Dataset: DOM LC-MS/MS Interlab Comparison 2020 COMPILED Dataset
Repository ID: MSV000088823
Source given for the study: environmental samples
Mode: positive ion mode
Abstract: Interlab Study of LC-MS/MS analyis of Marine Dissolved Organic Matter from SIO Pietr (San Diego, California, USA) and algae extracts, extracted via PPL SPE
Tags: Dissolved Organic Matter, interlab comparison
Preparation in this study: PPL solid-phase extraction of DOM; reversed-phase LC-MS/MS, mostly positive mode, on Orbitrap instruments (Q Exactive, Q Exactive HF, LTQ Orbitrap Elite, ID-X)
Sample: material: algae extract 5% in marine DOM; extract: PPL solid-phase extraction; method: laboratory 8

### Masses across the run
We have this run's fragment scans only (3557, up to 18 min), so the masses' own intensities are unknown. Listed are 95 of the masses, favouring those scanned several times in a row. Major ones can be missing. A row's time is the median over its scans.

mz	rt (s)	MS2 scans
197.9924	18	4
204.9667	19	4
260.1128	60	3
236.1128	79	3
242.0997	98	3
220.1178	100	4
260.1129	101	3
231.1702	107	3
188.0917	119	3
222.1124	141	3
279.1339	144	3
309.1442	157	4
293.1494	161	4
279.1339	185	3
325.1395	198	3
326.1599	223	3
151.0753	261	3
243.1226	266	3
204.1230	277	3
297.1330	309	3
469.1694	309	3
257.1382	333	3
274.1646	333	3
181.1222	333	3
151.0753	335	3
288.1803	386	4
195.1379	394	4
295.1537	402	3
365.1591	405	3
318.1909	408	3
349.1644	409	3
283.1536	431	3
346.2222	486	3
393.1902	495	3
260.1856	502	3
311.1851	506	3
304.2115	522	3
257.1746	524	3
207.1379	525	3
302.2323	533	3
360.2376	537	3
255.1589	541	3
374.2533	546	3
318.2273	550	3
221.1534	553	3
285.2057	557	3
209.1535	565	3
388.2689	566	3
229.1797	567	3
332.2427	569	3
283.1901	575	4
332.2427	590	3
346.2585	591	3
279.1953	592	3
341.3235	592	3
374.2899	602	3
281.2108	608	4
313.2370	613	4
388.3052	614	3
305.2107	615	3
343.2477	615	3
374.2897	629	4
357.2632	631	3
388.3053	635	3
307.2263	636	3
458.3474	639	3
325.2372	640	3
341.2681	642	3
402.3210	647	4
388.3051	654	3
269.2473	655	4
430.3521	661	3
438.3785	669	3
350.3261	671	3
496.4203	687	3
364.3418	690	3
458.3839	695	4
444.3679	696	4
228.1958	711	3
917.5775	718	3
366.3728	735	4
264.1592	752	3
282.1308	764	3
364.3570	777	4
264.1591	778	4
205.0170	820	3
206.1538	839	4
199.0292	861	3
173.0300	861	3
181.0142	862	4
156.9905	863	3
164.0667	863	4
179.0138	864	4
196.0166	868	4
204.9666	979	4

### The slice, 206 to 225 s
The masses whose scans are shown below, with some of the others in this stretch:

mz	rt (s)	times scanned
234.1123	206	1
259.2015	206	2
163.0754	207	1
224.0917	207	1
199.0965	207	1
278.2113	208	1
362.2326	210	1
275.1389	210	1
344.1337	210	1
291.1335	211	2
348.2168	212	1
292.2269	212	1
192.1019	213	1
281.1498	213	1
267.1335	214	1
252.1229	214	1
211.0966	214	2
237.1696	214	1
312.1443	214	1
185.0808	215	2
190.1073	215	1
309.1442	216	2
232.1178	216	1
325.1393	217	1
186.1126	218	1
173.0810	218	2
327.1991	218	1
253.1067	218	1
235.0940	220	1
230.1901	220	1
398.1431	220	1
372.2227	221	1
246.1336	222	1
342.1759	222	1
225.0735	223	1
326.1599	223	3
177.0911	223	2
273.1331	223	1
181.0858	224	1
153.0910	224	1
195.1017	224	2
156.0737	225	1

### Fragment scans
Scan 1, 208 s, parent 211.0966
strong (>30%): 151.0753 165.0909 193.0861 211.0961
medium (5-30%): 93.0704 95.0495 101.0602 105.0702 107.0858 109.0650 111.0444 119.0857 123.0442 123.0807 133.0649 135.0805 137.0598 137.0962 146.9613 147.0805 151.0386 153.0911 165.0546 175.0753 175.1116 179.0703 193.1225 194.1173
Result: Composition C11H15O4+; not identified further. Confidence 1.00.
Annotated peaks:
- m/z 93.0704 C7H9+
- m/z 95.0495 C6H7O+
- m/z 101.0602 C5H9O2+
- m/z 105.0702 C8H9+
- m/z 107.0858 C8H11+
- m/z 109.0650 C7H9O+
- m/z 111.0444 C6H7O2+
- m/z 119.0857 C9H11+ (loss of C2H4O4)
- m/z 123.0442 C7H7O2+ (loss of C4H8O2)
- m/z 123.0807 C8H11O+ (loss of C3H4O3)
- m/z 133.0649 C9H9O+ (loss of C2H6O3)
- m/z 135.0805 C9H11O+ (loss of C2H4O3)
- m/z 137.0598 C8H9O2+ (loss of C3H6O2)
- m/z 137.0962 C9H13O+ (loss of C2H2O3)
- m/z 147.0805 C10H11O+ (loss of CH2O2 + H2O)
- m/z 151.0386 C8H7O3+ (loss of C3H8O)
- m/z 151.0753 C9H11O2+ (loss of C2H4O2)
- m/z 153.0911 C9H13O2+ (loss of C2H2O2)
- m/z 165.0546 C9H9O3+ (loss of C2H6O)
- m/z 165.0909 C10H13O2+ (loss of CH2O2)
- m/z 175.0753 C11H11O2+ (loss of 2 H2O)
- m/z 179.0703 C10H11O3+ (loss of CH4O)
- m/z 193.0861 C11H13O3+ (loss of H2O)
- m/z 211.0961 C11H15O4+ (precursor)

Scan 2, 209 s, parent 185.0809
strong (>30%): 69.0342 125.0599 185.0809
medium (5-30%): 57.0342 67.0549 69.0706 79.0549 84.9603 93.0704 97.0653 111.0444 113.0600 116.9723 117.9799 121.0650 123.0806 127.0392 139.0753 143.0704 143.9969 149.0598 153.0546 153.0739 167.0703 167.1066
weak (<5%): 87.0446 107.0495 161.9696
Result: Likely formula C9H12O4 ([M+H]+, ion C9H13O4+). Confidence 0.84.
Annotated peaks:
- m/z 57.0342 C3H5O+
- m/z 67.0549 C5H7+
- m/z 69.0342 C4H5O+
- m/z 69.0706 C5H9+
- m/z 79.0549 C6H7+
- m/z 87.0446 C4H7O2+ (loss of C5H6O2)
- m/z 93.0704 C7H9+ (loss of C2H4O4)
- m/z 97.0653 C6H9O+ (loss of C3H4O3)
- m/z 107.0495 C7H7O+ (loss of C2H6O3)
- m/z 111.0444 C6H7O2+ (loss of C3H6O2)
- m/z 113.0600 C6H9O2+ (loss of C3H4O2)
- m/z 121.0650 C8H9O+ (loss of CH2O2 + H2O)
- m/z 123.0806 C8H11O+ (loss of CH2O3)
- m/z 125.0599 C7H9O2+ (loss of C2H4O2)
- m/z 127.0392 C6H7O3+ (loss of C3H6O)
- m/z 139.0753 C8H11O2+ (loss of CH2O2)
- m/z 143.0704 C7H11O3+ (loss of C2H2O)
- m/z 149.0598 C9H9O2+ (loss of 2 H2O)
- m/z 153.0546 C8H9O3+ (loss of CH4O)
- m/z 167.0703 C9H11O3+ (loss of H2O)
- m/z 185.0809 C9H13O4+ (precursor)

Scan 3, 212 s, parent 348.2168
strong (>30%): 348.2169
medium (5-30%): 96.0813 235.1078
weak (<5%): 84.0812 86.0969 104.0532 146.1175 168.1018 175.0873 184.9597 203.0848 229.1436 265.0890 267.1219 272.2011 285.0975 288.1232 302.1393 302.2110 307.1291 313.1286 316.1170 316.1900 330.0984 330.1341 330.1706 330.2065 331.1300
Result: Composition C20H30NO4+; not identified further. Confidence 0.98.
Annotated peaks:
- m/z 84.0812 C5H10N+
- m/z 86.0969 C5H12N+
- m/z 96.0813 C6H10N+
- m/z 146.1175 C7H16NO2+
- m/z 168.1018 C9H14NO2+
- m/z 229.1436 C12H21O4+
- m/z 272.2011 C18H26NO+ (loss of C2H4O3)
- m/z 302.2110 C19H28NO2+ (loss of CH2O2)
- m/z 330.2065 C20H28NO3+ (loss of H2O)
- m/z 348.2169 C20H30NO4+ (precursor)

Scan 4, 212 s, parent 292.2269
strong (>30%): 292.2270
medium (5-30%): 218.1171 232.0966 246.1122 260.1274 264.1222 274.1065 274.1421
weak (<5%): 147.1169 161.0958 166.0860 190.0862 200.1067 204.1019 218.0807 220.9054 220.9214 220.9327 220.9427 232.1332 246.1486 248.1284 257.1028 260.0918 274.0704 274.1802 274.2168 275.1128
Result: Likely formula C18H29NO2 ([M+H]+, ion C18H30NO2+).

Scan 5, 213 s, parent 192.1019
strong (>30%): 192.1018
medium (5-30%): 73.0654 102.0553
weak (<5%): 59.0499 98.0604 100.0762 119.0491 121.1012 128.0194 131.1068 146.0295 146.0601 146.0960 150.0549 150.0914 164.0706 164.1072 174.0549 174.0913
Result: Composition C11H14NO2+; not identified further. Confidence 0.95.
Annotated peaks:
- m/z 59.0499 C3H7O+
- m/z 73.0654 C4H9O+
- m/z 98.0604 C5H8NO+ (loss of C6H6O)
- m/z 100.0762 C5H10NO+ (loss of C6H4O)
- m/z 102.0553 C4H8NO2+ (loss of C7H6)
- m/z 119.0491 C8H7O+ (loss of C3H7NO)
- m/z 121.1012 C9H13+ (loss of C2HNO2)
- m/z 146.0601 C9H8NO+ (loss of C2H6O)
- m/z 146.0960 C10H12N+ (loss of CH2O2)
- m/z 150.0549 C8H8NO2+ (loss of C3H6)
- m/z 150.0914 C9H12NO+ (loss of C2H2O)
- m/z 164.0706 C9H10NO2+ (loss of C2H4)
- m/z 164.1072 C10H14NO+ (loss of CO)
- m/z 174.0913 C11H12NO+ (loss of H2O)
- m/z 192.1018 C11H14NO2+ (precursor)

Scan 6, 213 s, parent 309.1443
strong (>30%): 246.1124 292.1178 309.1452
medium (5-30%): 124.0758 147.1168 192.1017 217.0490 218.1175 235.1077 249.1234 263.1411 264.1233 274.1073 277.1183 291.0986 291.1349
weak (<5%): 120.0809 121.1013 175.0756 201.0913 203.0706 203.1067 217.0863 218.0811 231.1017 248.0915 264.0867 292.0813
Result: Composition C15H21N2O5+; not identified further. Confidence 0.99.
Annotated peaks:
- m/z 120.0809 C8H10N+
- m/z 121.1013 C9H13+
- m/z 124.0758 C7H10NO+
- m/z 147.1168 C11H15+
- m/z 175.0756 C11H11O2+
- m/z 192.1017 C11H14NO2+
- m/z 201.0913 C13H13O2+
- m/z 203.0706 C12H11O3+
- m/z 203.1067 C13H15O2+
- m/z 217.0863 C13H13O3+ (loss of C2H8N2O2)
- m/z 218.0811 C12H12NO3+ (loss of C3H9NO2)
- m/z 218.1175 C13H16NO2+ (loss of C2H5NO3)
- m/z 231.1017 C14H15O3+ (loss of CH6N2O2)
- m/z 235.1077 C12H15N2O3+ (loss of C3H6O2)
- m/z 246.1124 C14H16NO3+ (loss of CH5NO2)
- m/z 248.0915 C13H14NO4+ (loss of C2H7NO)
- m/z 249.1234 C13H17N2O3+ (loss of C2H4O2)
- m/z 264.0867 C13H14NO5+ (loss of C2H7N)
- m/z 264.1233 C14H18NO4+ (loss of CH3NO)
- m/z 274.1073 C15H16NO4+ (loss of H2O + NH3)
- m/z 277.1183 C14H17N2O4+ (loss of CH4O)
- m/z 291.1349 C15H19N2O4+ (loss of H2O)
- m/z 292.1178 C15H18NO5+ (loss of NH3)
- m/z 309.1452 C15H21N2O5+ (precursor)

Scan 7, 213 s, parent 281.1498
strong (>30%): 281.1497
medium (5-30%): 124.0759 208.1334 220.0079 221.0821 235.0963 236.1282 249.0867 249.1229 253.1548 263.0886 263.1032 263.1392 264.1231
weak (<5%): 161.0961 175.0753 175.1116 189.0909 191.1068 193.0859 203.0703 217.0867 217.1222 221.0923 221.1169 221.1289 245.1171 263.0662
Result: Composition C14H21N2O4+; not identified further. Confidence 0.91.
Annotated peaks:
- m/z 124.0759 C7H10NO+
- m/z 161.0961 C11H13O+
- m/z 175.0753 C11H11O2+
- m/z 175.1116 C12H15O+
- m/z 189.0909 C12H13O2+ (loss of C2H8N2O2)
- m/z 191.1068 C12H15O2+ (loss of C2H6N2O2)
- m/z 193.0859 C11H13O3+ (loss of C3H8N2O)
- m/z 203.0703 C12H11O3+
- m/z 208.1334 C12H18NO2+ (loss of C2H3NO2)
- m/z 217.0867 C13H13O3+
- m/z 221.0821 C12H13O4+ (loss of C2H8N2)
- m/z 221.0923 C11H13N2O3+ (loss of C3H8O)
- m/z 221.1169 C13H17O3+ (loss of CH4N2O)
- m/z 221.1289 C12H17N2O2+ (loss of C2H4O2)
- m/z 235.0963 C13H15O4+ (loss of CH6N2)
- m/z 236.1282 C13H18NO3+ (loss of CH3NO)
- m/z 253.1548 C13H21N2O3+ (loss of CO)
- m/z 263.1392 C14H19N2O3+ (loss of H2O)
- m/z 264.1231 C14H18NO4+ (loss of NH3)
- m/z 281.1497 C14H21N2O4+ (precursor)

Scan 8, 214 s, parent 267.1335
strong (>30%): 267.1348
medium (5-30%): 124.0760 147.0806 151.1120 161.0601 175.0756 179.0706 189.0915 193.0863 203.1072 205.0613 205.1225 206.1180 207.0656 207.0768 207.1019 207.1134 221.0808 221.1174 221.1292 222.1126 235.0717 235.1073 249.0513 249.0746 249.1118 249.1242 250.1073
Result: Composition C13H19N2O4+; not identified further. Confidence 0.92.
Annotated peaks:
- m/z 124.0760 C7H10NO+
- m/z 147.0806 C10H11O+
- m/z 151.1120 C10H15O+
- m/z 161.0601 C10H9O2+
- m/z 175.0756 C11H11O2+ (loss of C2H8N2O2)
- m/z 179.0706 C10H11O3+ (loss of C3H8N2O)
- m/z 189.0915 C12H13O2+ (loss of CH6N2O2)
- m/z 193.0863 C11H13O3+ (loss of C2H6N2O)
- m/z 205.0613 C10H9N2O3+
- m/z 206.1180 C12H16NO2+ (loss of CH3NO2)
- m/z 207.0656 C11H11O4+ (loss of C2H8N2)
- m/z 207.0768 C10H11N2O3+ (loss of C3H8O)
- m/z 207.1019 C12H15O3+ (loss of CH4N2O)
- m/z 207.1134 C11H15N2O2+ (loss of C2H4O2)
- m/z 221.0808 C12H13O4+ (loss of CH6N2)
- m/z 221.1292 C12H17N2O2+ (loss of CH2O2)
- m/z 222.1126 C12H16NO3+ (loss of CH3NO)
- m/z 249.1242 C13H17N2O3+ (loss of H2O)
- m/z 250.1073 C13H16NO4+ (loss of NH3)
- m/z 267.1348 C13H19N2O4+ (precursor)

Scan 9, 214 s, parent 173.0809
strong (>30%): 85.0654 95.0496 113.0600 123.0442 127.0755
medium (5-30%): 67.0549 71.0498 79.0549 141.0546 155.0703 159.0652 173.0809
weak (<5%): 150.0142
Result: Composition C8H13O4+; not identified further. Confidence 1.00.
Annotated peaks:
- m/z 67.0549 C5H7+
- m/z 71.0498 C4H7O+
- m/z 79.0549 C6H7+ (loss of C2H6O4)
- m/z 85.0654 C5H9O+ (loss of C3H4O3)
- m/z 95.0496 C6H7O+ (loss of C2H6O3)
- m/z 113.0600 C6H9O2+ (loss of C2H4O2)
- m/z 123.0442 C7H7O2+
- m/z 127.0755 C7H11O2+ (loss of CH2O2)
- m/z 141.0546 C7H9O3+ (loss of CH4O)
- m/z 155.0703 C8H11O3+ (loss of H2O)
- m/z 159.0652 C7H11O4+ (loss of CH2)
- m/z 173.0809 C8H13O4+ (precursor)

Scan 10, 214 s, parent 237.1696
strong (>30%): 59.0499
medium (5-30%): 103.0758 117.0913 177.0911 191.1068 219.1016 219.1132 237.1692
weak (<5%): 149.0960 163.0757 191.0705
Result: Likely formula C11H24O5 ([M+H]+, ion C11H25O5+). Confidence 0.93. Class: Organooxygen compounds. This scan alone may not settle the call.
Annotated peaks:
- m/z 59.0499 C3H7O+
- m/z 103.0758 C5H11O2+
- m/z 117.0913 C6H13O2+
- m/z 149.0960 C10H13O+
- m/z 237.1692 C11H25O5+ (precursor)

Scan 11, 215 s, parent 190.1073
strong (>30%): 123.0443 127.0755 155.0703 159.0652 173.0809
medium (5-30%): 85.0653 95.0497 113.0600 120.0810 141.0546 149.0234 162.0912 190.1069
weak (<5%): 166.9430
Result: Likely formula C8H12O4 ([M+NH4]+, ion C8H16NO4+). Confidence 0.97.
Annotated peaks:
- m/z 85.0653 C5H9O+
- m/z 95.0497 C6H7O+
- m/z 113.0600 C6H9O2+ (loss of C2H7NO2)
- m/z 123.0443 C7H7O2+
- m/z 127.0755 C7H11O2+ (loss of CH5NO2)
- m/z 141.0546 C7H9O3+
- m/z 155.0703 C8H11O3+ (loss of H2O + NH3)
- m/z 159.0652 C7H11O4+ (loss of CH5N)
- m/z 173.0809 C8H13O4+ (loss of NH3)
- m/z 190.1069 C8H16NO4+ (precursor)
Candidates for C8H12O4 [M+NH4]+, with the chance of each:
- methyl 5,5-dimethyl-2-oxooxolane-3-carboxylate, COC(=O)C1CC(C)(C)OC1=O, p=9%
- methyl (2R,3R)-2,3-dimethyl-5-oxooxolane-2-carboxylate, COC(=O)C1(C)OC(=O)CC1C, p=3%
- none of these, p=88%

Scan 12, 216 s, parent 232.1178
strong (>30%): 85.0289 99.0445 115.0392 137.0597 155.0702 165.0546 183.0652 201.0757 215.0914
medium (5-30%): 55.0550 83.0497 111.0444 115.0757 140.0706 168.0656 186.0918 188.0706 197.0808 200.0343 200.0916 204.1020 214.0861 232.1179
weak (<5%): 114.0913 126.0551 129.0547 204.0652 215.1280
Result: Composition C10H18NO5+; not identified further. Confidence 1.00.
Annotated peaks:
- m/z 55.0550 C4H7+
- m/z 83.0497 C5H7O+
- m/z 85.0289 C4H5O2+
- m/z 99.0445 C5H7O2+
- m/z 111.0444 C6H7O2+
- m/z 115.0392 C5H7O3+
- m/z 115.0757 C6H11O2+
- m/z 129.0547 C6H9O3+
- m/z 137.0597 C8H9O2+
- m/z 155.0702 C8H11O3+ (loss of C2H7NO2)
- m/z 165.0546 C9H9O3+
- m/z 168.0656 C8H10NO3+
- m/z 183.0652 C9H11O4+
- m/z 197.0808 C10H13O4+ (loss of H2O + NH3)
- m/z 200.0916 C9H14NO4+ (loss of CH4O)
- m/z 201.0757 C9H13O5+ (loss of CH5N)
- m/z 215.0914 C10H15O5+ (loss of NH3)
- m/z 232.1179 C10H18NO5+ (precursor)

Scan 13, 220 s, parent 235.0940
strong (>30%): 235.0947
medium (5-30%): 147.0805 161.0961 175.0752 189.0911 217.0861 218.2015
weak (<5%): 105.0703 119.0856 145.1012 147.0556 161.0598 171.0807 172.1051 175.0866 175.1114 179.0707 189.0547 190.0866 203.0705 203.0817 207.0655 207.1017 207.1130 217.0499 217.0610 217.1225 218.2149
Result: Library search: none. No confident formula. By mass alone: 119.0856 C9H11+, 105.0703 C8H9+.

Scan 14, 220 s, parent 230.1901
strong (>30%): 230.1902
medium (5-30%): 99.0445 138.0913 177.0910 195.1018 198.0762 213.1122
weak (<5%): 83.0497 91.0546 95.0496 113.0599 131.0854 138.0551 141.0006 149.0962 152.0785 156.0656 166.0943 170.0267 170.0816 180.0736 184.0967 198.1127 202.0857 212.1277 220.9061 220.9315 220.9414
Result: Best ion formula, uncertain: C16H24N+.

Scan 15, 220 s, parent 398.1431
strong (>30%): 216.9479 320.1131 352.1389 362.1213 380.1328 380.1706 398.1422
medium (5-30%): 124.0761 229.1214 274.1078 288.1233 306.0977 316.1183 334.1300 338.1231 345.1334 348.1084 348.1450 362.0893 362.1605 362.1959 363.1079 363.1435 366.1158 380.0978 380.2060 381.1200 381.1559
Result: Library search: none. No confident formula. Mass differences fit H2O to 380.1328, H2O + NH3 to 363.1079, CH2O2 to 352.1389, C2H4O2 to 338.1231. By mass alone: 124.0761 C7H10NO+.

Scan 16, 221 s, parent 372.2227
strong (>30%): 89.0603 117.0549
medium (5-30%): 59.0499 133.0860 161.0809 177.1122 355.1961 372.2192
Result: [M+NH4]+ of C15H30O9, probably COC(=O)COCCOCCOCCOCCOCCOCCO. Confidence 0.73. Class: Carboxylic acids and derivatives.
Annotated peaks:
- m/z 59.0499 C3H7O+
- m/z 89.0603 C4H9O2+ from *CCOCCO
- m/z 117.0549 C5H9O3+
- m/z 133.0860 C6H13O3+ from *CCOCCOCCO
- m/z 161.0809 C7H13O4+
- m/z 177.1122 C8H17O4+ from *CCOCCOCCOCCO
- m/z 355.1961 C15H31O9+ (loss of NH3)
Candidates for C15H30O9 [M+NH4]+, with the chance of each:
- COC(=O)COCCOCCOCCOCCOCCOCCO, p=73%
- O=C(O)CCOCCOCCOCCOCCOCCOCCO, p=5%
- none of these, p=22%

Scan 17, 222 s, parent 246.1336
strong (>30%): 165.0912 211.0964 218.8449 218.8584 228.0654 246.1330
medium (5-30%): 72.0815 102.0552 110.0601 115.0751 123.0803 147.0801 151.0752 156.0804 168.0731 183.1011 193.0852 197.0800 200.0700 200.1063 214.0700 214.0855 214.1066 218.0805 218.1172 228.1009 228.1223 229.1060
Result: Best ion formula, uncertain: C11H20NO5+.

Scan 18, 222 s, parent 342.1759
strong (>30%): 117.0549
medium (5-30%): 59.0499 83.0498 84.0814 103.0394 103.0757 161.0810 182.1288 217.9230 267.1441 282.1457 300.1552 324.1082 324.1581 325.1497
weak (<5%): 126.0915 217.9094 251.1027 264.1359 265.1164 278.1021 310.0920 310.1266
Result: [M+NH4]+ of C13H24O9; best candidate, uncertain: COC(=O)COCCOCCOCCOCCOCC(=O)O. Confidence 0.54. Class: Carboxylic acids and derivatives. This scan alone may not settle the call.
Annotated peaks:
- m/z 59.0499 C3H7O+
- m/z 83.0498 C5H7O+
- m/z 103.0394 C4H7O3+
- m/z 103.0757 C5H11O2+
- m/z 117.0549 C5H9O3+
- m/z 161.0810 C7H13O4+
- m/z 267.1441 C11H23O7+ (loss of C2H5NO2)
- m/z 325.1497 C13H25O9+ (loss of NH3)
Candidates for C13H24O9 [M+NH4]+, with the chance of each:
- COC(=O)COCCOCCOCCOCCOCC(=O)O, p=54%
- none of these, p=46%

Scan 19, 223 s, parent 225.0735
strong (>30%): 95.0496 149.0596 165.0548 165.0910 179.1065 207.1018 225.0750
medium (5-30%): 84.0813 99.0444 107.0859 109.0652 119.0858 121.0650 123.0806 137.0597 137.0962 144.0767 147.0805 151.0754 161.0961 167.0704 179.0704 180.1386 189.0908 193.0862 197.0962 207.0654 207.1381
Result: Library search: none. No confident formula. By mass alone: 144.0767 C5H10N3O2+, 123.0806 C8H11O+, 109.0652 C7H9O+, 99.0444 C5H7O2+, 95.0496 C6H7O+.

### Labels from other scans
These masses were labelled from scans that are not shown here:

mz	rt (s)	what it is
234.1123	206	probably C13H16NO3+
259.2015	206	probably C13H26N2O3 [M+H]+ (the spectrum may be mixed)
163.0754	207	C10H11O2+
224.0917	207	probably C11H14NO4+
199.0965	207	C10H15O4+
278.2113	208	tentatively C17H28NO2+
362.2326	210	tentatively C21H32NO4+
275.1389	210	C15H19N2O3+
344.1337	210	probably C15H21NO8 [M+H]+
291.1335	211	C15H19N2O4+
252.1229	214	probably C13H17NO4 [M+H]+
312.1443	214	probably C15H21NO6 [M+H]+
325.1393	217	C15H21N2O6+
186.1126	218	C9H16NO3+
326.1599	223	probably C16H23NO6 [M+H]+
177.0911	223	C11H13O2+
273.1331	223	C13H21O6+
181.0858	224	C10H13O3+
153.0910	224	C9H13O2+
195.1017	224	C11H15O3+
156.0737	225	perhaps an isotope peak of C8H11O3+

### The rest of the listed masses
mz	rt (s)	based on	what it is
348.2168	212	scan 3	C20H30NO4+
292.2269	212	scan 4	probably C18H29NO2 [M+H]+
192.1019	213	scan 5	C11H14NO2+
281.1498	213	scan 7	C14H21N2O4+
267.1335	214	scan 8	C13H19N2O4+
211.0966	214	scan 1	C11H15O4+
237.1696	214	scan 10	probably C11H24O5 [M+H]+
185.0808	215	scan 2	probably C9H12O4 [M+H]+
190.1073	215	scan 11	probably C8H12O4 [M+NH4]+
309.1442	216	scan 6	C15H21N2O5+
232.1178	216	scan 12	C10H18NO5+
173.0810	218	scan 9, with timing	probably [M+H]+ of the molecule that gives 190.1073 (C8H12O4)
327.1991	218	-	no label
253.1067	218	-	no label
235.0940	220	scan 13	no label
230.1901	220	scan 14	tentatively C16H24N+
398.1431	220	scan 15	no label
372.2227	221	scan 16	likely COC(=O)COCCOCCOCCOCCOCCOCCO, C15H30O9 [M+NH4]+, usually a lab contaminant
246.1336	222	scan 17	tentatively C11H20NO5+
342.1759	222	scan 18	tentatively COC(=O)COCCOCCOCCOCCOCC(=O)O, C13H24O9 [M+NH4]+, usually a lab contaminant
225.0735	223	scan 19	no label

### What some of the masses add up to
- At 215 s, 2 masses probably come from one molecule, C8H12O4: 190.1073 [M+NH4]+ and 173.0810 [M+H]+.